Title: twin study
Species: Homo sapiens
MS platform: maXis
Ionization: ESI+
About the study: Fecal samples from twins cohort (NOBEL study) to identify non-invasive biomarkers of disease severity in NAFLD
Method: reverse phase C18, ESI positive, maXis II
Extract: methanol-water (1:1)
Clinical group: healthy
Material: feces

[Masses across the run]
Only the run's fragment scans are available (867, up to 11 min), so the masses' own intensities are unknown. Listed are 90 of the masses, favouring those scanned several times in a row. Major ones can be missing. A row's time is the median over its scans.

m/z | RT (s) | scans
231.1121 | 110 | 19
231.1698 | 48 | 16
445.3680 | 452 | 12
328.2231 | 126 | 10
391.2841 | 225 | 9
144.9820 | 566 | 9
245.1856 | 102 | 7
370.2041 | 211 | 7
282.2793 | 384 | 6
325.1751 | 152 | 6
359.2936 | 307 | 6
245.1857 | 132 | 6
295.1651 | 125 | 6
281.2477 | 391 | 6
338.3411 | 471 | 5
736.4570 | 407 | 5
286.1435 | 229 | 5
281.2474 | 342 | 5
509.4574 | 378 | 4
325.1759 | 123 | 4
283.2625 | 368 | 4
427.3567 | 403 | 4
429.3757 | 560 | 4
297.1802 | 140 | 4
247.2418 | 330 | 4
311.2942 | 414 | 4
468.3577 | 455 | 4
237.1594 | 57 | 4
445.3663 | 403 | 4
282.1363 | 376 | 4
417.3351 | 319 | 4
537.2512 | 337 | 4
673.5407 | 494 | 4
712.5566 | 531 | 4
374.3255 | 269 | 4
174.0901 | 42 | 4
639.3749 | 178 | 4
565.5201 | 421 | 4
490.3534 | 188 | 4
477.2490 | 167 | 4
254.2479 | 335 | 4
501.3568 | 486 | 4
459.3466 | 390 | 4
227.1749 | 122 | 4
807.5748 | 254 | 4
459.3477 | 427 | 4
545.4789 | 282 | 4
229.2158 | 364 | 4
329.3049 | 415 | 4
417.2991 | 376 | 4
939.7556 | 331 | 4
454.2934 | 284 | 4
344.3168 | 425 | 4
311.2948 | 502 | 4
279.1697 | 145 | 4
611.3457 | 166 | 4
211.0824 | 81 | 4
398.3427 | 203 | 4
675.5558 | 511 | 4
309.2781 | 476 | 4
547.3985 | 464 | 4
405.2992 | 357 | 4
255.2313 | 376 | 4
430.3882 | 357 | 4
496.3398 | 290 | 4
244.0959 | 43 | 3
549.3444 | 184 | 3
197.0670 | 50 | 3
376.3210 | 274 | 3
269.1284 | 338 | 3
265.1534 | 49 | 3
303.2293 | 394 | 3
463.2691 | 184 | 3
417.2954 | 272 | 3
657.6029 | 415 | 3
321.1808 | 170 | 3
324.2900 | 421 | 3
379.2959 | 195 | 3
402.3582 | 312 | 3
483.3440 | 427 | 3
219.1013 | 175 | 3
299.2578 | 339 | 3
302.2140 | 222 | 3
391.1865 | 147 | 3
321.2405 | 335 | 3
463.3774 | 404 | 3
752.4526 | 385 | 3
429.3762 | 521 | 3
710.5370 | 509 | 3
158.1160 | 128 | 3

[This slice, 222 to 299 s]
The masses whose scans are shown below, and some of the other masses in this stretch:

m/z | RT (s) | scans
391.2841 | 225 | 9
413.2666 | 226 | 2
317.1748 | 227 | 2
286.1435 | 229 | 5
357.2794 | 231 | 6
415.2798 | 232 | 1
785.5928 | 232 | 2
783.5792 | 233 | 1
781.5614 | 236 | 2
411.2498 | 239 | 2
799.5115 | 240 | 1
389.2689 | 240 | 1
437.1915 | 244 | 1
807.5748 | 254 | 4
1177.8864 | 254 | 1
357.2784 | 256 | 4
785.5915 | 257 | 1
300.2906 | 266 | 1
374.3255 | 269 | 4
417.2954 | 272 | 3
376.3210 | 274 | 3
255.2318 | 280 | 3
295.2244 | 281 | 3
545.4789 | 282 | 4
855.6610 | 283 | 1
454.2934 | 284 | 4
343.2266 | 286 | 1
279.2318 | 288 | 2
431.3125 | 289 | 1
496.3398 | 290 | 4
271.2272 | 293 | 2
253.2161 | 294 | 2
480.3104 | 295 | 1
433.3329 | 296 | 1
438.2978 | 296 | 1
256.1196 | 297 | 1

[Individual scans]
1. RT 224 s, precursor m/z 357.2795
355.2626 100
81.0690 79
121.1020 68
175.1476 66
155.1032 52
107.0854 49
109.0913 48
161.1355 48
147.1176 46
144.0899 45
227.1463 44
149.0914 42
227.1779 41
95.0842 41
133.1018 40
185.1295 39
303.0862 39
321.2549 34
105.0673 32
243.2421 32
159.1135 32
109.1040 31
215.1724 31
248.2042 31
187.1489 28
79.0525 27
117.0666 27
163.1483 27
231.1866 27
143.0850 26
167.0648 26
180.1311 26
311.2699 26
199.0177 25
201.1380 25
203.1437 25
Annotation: Fragments with one fitting formula: 163.1483 C12H19+, 149.0914 C5H13N2O3+, 143.0850 C11H11+, 107.0854 C8H11+, 81.0690 C6H9+.

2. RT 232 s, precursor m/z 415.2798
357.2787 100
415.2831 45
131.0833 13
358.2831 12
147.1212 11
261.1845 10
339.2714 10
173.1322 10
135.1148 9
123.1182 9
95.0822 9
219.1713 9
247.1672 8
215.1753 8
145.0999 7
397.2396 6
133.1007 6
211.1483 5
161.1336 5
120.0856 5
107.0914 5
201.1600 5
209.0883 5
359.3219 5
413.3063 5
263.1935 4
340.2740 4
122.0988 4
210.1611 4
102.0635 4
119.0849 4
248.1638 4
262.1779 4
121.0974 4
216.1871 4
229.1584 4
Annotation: Tentatively ChenoDeoxyCholic acid, CC(CCC(=O)O)C1CCC2C3C(O)CC4CC(O)CCC4(C)C3CCC12C or a related isomer (C24H40O4, [M+Na]+). Estimated probability 0.56.
Peaks:
- 415.2831 = C24H40NaO4+ (precursor)
- 357.2787 = C24H37O2+
- 261.1845 = C17H25O2+ (C7H15NaO2 lost)
- 219.1713 = C13H24NaO+ (C11H16O3 lost)
- 211.1483 = C16H19+
- 173.1322 = C13H17+
- 145.0999 = C11H13+
- 133.1007 = C10H13+

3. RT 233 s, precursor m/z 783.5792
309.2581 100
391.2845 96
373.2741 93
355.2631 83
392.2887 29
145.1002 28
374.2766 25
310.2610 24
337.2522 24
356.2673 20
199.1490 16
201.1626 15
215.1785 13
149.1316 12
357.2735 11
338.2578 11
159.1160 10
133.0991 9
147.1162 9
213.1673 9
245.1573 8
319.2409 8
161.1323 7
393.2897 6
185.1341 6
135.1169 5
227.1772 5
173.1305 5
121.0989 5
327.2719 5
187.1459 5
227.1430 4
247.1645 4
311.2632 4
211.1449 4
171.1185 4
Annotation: Ion formula probably C48H79O8+. This scan alone may not settle the call. Estimated probability 0.74.
Peaks:
- 391.2845 = C24H39O4+
- 373.2741 = C24H37O3+
- 355.2631 = C24H35O2+
- 337.2522 = C24H33O+
- 319.2409 = C24H31+
- 309.2581 = C23H33+
- 227.1772 = C17H23+
- 227.1430 = C16H19O+
- 215.1785 = C16H23+
- 201.1626 = C15H21+
- 161.1323 = C12H17+
- 159.1160 = C12H15+
- 149.1316 = C11H17+
- 147.1162 = C11H15+
- 145.1002 = C11H13+
- 135.1169 = C10H15+

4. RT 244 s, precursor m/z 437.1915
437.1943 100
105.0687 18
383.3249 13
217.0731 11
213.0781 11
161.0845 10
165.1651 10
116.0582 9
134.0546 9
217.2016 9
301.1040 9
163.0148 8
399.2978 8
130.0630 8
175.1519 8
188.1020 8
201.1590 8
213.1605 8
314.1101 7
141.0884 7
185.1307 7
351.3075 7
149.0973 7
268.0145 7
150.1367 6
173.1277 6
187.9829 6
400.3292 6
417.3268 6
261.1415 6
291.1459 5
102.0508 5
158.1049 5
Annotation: Ion formula probably C24H30NaO6+. This scan alone may not settle the call.

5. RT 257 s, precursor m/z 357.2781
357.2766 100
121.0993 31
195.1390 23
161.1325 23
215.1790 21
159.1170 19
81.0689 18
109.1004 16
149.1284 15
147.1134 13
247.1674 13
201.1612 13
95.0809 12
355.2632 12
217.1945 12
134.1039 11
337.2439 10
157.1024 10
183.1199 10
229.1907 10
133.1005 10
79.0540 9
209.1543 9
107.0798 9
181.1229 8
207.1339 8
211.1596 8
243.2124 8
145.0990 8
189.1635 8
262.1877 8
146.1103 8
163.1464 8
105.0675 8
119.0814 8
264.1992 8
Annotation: The ion is C24H37O2+. Possibly formed in the source.

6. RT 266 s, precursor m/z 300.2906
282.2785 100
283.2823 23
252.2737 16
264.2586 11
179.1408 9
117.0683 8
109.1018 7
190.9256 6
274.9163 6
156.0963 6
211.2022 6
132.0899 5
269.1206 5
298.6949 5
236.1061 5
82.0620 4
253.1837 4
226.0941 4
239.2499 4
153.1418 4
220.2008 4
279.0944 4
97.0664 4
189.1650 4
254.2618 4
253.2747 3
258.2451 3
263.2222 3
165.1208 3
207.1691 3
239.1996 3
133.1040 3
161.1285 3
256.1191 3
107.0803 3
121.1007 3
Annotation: Ion C18H38NO2+, likely [M+H]+ of C18H37NO2; structure open. Estimated probability 0.72.
Peaks:
- 282.2785 = C18H36NO+ (H2O lost)
- 109.1018 = C8H13+

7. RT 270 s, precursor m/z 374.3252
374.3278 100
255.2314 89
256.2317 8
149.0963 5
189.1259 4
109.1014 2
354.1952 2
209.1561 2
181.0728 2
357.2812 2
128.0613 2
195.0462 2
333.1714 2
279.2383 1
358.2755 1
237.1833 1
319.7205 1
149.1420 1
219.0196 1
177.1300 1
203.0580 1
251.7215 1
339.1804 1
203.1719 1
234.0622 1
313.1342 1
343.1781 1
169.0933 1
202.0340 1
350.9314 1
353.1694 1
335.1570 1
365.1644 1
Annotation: Likely bis(2-hydroxyethyl)-methyl-(2-tetradecanoyloxyethyl)azanium, CCCCCCCCCCCCCC(=O)OCC[N+](C)(CCO)CCO or a close isomer (C21H44NO4, [M]+). Estimated probability 0.73.
Peaks:
- 374.3278 = C21H44NO4+ (precursor)
- 255.2314 = C16H31O2+ (C5H13NO2 lost)
- 149.0963 = C10H13O+

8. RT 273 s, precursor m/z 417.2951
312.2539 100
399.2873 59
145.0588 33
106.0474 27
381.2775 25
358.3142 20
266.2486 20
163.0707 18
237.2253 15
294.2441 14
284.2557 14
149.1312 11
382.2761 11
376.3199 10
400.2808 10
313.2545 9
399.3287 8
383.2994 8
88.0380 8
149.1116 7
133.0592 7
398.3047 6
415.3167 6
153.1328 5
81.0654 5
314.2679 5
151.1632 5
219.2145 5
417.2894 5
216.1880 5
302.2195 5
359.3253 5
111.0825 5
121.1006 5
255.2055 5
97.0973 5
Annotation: Ion formula probably C21H41N2O6+. This scan alone may not settle the call.

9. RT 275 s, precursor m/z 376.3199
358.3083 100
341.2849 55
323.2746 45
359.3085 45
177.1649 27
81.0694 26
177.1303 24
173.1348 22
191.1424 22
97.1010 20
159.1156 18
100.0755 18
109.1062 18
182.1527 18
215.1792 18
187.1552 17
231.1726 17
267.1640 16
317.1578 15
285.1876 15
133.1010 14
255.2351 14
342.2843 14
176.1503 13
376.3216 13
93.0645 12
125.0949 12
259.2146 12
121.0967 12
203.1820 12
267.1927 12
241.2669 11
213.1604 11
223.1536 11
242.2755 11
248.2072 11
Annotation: The ion is C24H42NO2+.

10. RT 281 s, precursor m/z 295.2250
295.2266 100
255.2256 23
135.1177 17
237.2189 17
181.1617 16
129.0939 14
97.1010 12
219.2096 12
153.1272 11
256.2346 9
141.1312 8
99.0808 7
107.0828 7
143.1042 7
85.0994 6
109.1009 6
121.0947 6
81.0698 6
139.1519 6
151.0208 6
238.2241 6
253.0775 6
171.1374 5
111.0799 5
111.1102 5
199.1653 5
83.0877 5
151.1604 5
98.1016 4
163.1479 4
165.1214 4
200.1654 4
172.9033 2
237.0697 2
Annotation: Ion formula probably C18H31O3+. This scan alone may not settle the call.

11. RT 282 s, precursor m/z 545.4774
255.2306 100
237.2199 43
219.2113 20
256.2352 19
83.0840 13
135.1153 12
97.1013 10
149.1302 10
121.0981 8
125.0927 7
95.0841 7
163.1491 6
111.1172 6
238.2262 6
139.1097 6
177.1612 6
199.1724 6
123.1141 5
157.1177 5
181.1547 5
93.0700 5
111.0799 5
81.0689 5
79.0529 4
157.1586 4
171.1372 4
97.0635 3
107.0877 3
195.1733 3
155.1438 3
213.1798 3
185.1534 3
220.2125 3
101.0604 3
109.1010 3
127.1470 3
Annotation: Ranked ion formulas (unconfirmed): C32H65O6+, score 0.64. The first would be C32H64O6 as [M+H]+. If C32H65O6+: fragment formulas: 255.2306 C16H31O2+, 237.2199 C16H29O+, 219.2113 C16H27+, 135.1153 C10H15+, 111.1172 C8H15+, 111.0799 C7H11O+, 97.1013 C7H13+, 93.0700 C7H9+, 81.0689 C6H9+.

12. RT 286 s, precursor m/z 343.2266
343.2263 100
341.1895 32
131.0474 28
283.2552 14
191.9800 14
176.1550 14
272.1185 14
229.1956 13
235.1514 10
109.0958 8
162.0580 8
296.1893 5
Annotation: Ion formula probably C22H31O3+.

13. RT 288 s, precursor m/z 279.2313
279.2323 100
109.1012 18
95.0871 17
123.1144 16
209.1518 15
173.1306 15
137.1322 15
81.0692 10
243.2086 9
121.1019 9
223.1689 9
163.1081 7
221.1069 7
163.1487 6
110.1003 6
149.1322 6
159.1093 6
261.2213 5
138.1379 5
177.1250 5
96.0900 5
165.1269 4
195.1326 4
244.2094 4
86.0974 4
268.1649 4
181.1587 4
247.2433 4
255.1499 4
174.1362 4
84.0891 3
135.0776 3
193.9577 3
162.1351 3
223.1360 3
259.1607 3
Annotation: Mass differences fit H2O to 261.2213, 2 H2O to 243.2086, C4H8 to 223.1689. Fragments with one fitting formula: 149.1322 C11H17+, 137.1322 C10H17+, 109.1012 C8H13+, 81.0692 C6H9+.

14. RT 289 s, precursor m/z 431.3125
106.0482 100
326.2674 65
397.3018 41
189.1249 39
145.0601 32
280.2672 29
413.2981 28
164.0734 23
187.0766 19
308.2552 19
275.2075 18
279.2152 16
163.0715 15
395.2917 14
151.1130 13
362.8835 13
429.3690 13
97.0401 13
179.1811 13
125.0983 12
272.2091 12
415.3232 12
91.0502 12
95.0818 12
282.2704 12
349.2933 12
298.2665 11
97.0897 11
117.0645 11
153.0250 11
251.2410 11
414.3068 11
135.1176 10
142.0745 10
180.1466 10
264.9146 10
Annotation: Ion formula probably C27H43O4+. This scan alone may not settle the call. Much of the strong signal is not assigned to this ion.

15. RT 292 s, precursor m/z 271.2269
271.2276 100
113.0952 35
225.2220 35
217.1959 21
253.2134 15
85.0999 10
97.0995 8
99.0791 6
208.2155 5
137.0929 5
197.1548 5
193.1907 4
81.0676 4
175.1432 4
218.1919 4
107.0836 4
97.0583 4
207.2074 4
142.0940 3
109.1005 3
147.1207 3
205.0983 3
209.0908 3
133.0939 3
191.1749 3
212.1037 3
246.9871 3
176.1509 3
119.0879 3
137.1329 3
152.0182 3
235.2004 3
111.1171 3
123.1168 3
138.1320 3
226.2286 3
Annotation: The ion is C16H31O3+. This scan alone may not settle the call.

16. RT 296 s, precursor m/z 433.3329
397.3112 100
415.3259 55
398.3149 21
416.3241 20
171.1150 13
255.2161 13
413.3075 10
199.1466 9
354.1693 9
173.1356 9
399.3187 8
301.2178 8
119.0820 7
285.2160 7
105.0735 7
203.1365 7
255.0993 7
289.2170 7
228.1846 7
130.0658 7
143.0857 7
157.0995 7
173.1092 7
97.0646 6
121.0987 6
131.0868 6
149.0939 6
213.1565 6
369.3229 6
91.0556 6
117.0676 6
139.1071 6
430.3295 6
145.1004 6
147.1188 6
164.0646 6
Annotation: Ion formula probably C27H45O4+.

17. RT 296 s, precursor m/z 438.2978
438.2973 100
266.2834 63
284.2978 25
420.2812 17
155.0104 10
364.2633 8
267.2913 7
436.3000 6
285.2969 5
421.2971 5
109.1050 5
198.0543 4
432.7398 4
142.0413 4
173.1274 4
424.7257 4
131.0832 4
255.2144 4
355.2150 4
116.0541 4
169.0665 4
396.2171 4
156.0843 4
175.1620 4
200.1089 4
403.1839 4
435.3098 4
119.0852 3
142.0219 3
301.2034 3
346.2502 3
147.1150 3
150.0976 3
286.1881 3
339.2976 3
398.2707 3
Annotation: A weak lead: LPE O-16:1, C21H44NO6P, [M+H]+. Estimated probability 0.65.
Peaks:
- 438.2973 = C21H45NO6P+ (precursor)
- 346.2502 = C18H37NO3P+ (C3H8O3 lost)
- 266.2834 = C18H36N+ (C3H9O6P lost)
- 155.0104 = C3H8O5P+
- 119.0852 = C9H11+

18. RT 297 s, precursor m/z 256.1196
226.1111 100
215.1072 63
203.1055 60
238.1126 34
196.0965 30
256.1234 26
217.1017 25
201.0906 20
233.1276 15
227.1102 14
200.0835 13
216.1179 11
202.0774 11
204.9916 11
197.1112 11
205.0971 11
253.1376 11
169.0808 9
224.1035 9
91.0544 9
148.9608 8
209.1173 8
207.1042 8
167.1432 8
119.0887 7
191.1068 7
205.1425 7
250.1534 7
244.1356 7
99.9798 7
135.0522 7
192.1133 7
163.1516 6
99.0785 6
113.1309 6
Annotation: Ranked ion formulas (unconfirmed): C12H19ClN3O+, score 0.13. Fragments with one fitting formula: 167.1432 C11H19O+, 91.0544 C7H7+.

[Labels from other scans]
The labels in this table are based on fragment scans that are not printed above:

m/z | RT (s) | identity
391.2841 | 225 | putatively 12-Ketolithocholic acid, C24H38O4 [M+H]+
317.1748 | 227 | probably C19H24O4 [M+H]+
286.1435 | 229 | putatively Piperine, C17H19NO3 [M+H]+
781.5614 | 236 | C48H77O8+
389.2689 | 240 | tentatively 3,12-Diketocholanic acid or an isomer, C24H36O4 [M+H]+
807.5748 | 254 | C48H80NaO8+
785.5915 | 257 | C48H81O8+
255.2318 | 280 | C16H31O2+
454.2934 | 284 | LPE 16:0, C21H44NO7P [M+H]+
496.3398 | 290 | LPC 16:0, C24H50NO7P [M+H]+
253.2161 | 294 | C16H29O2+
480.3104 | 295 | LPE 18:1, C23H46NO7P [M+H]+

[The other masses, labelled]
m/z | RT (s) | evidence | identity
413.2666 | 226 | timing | probably [M+Na]+ of the molecule that gives 391.2841 (putatively 12-Ketolithocholic acid)
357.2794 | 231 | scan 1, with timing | probably [M+H-2H2O]+ of the molecule that gives 415.2798 (tentatively ChenoDeoxyCholic acid or an isomer)
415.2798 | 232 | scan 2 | tentatively ChenoDeoxyCholic acid or an isomer, C24H40O4 [M+Na]+
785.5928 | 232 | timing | probably [2M+H]+ of the molecule that gives 415.2798 (tentatively ChenoDeoxyCholic acid or an isomer)
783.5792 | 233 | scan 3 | tentatively C48H79O8+
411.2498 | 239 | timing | probably [M+Na]+ of the molecule that gives 389.2689 (tentatively 3,12-Diketocholanic acid or an isomer)
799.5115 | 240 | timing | probably [2M+Na]+ of the molecule that gives 389.2689 (tentatively 3,12-Diketocholanic acid or an isomer)
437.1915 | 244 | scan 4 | tentatively C24H30NaO6+
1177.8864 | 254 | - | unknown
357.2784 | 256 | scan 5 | probably C24H37O2+
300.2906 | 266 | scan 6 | probably C18H37NO2 [M+H]+
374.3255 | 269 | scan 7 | likely bis(2-hydroxyethyl)-methyl-(2-tetradecanoyloxyethyl)azanium or an isomer, C21H44NO4 [M]+, usually a lab contaminant
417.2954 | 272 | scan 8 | tentatively C21H41N2O6+
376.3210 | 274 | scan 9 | probably C24H42NO2+
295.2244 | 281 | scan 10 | tentatively C18H31O3+
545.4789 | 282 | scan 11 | unknown
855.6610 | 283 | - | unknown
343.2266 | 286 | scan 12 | tentatively C22H31O3+
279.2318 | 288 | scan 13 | unknown
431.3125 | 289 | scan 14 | tentatively C27H43O4+ (the spectrum may be mixed)
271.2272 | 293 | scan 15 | probably C16H31O3+
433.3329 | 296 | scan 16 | tentatively C27H45O4+
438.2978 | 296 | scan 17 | tentatively LPE O-16:1, C21H44NO6P [M+H]+
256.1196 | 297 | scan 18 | unknown

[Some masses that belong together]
- At 225 s, 2 masses probably come from one molecule, putatively 12-Ketolithocholic acid (C24H38O4): 391.2841 [M+H]+ and 413.2666 [M+Na]+.
- At 232 s, 3 masses probably come from one molecule, tentatively ChenoDeoxyCholic acid or an isomer (C24H40O4): 415.2798 [M+Na]+, 357.2794 [M+H-2H2O]+ and 785.5928 [2M+H]+.
- At 240 s, 3 masses probably come from one molecule, tentatively 3,12-Diketocholanic acid or an isomer (C24H36O4): 389.2689 [M+H]+, 411.2498 [M+Na]+ and 799.5115 [2M+Na]+.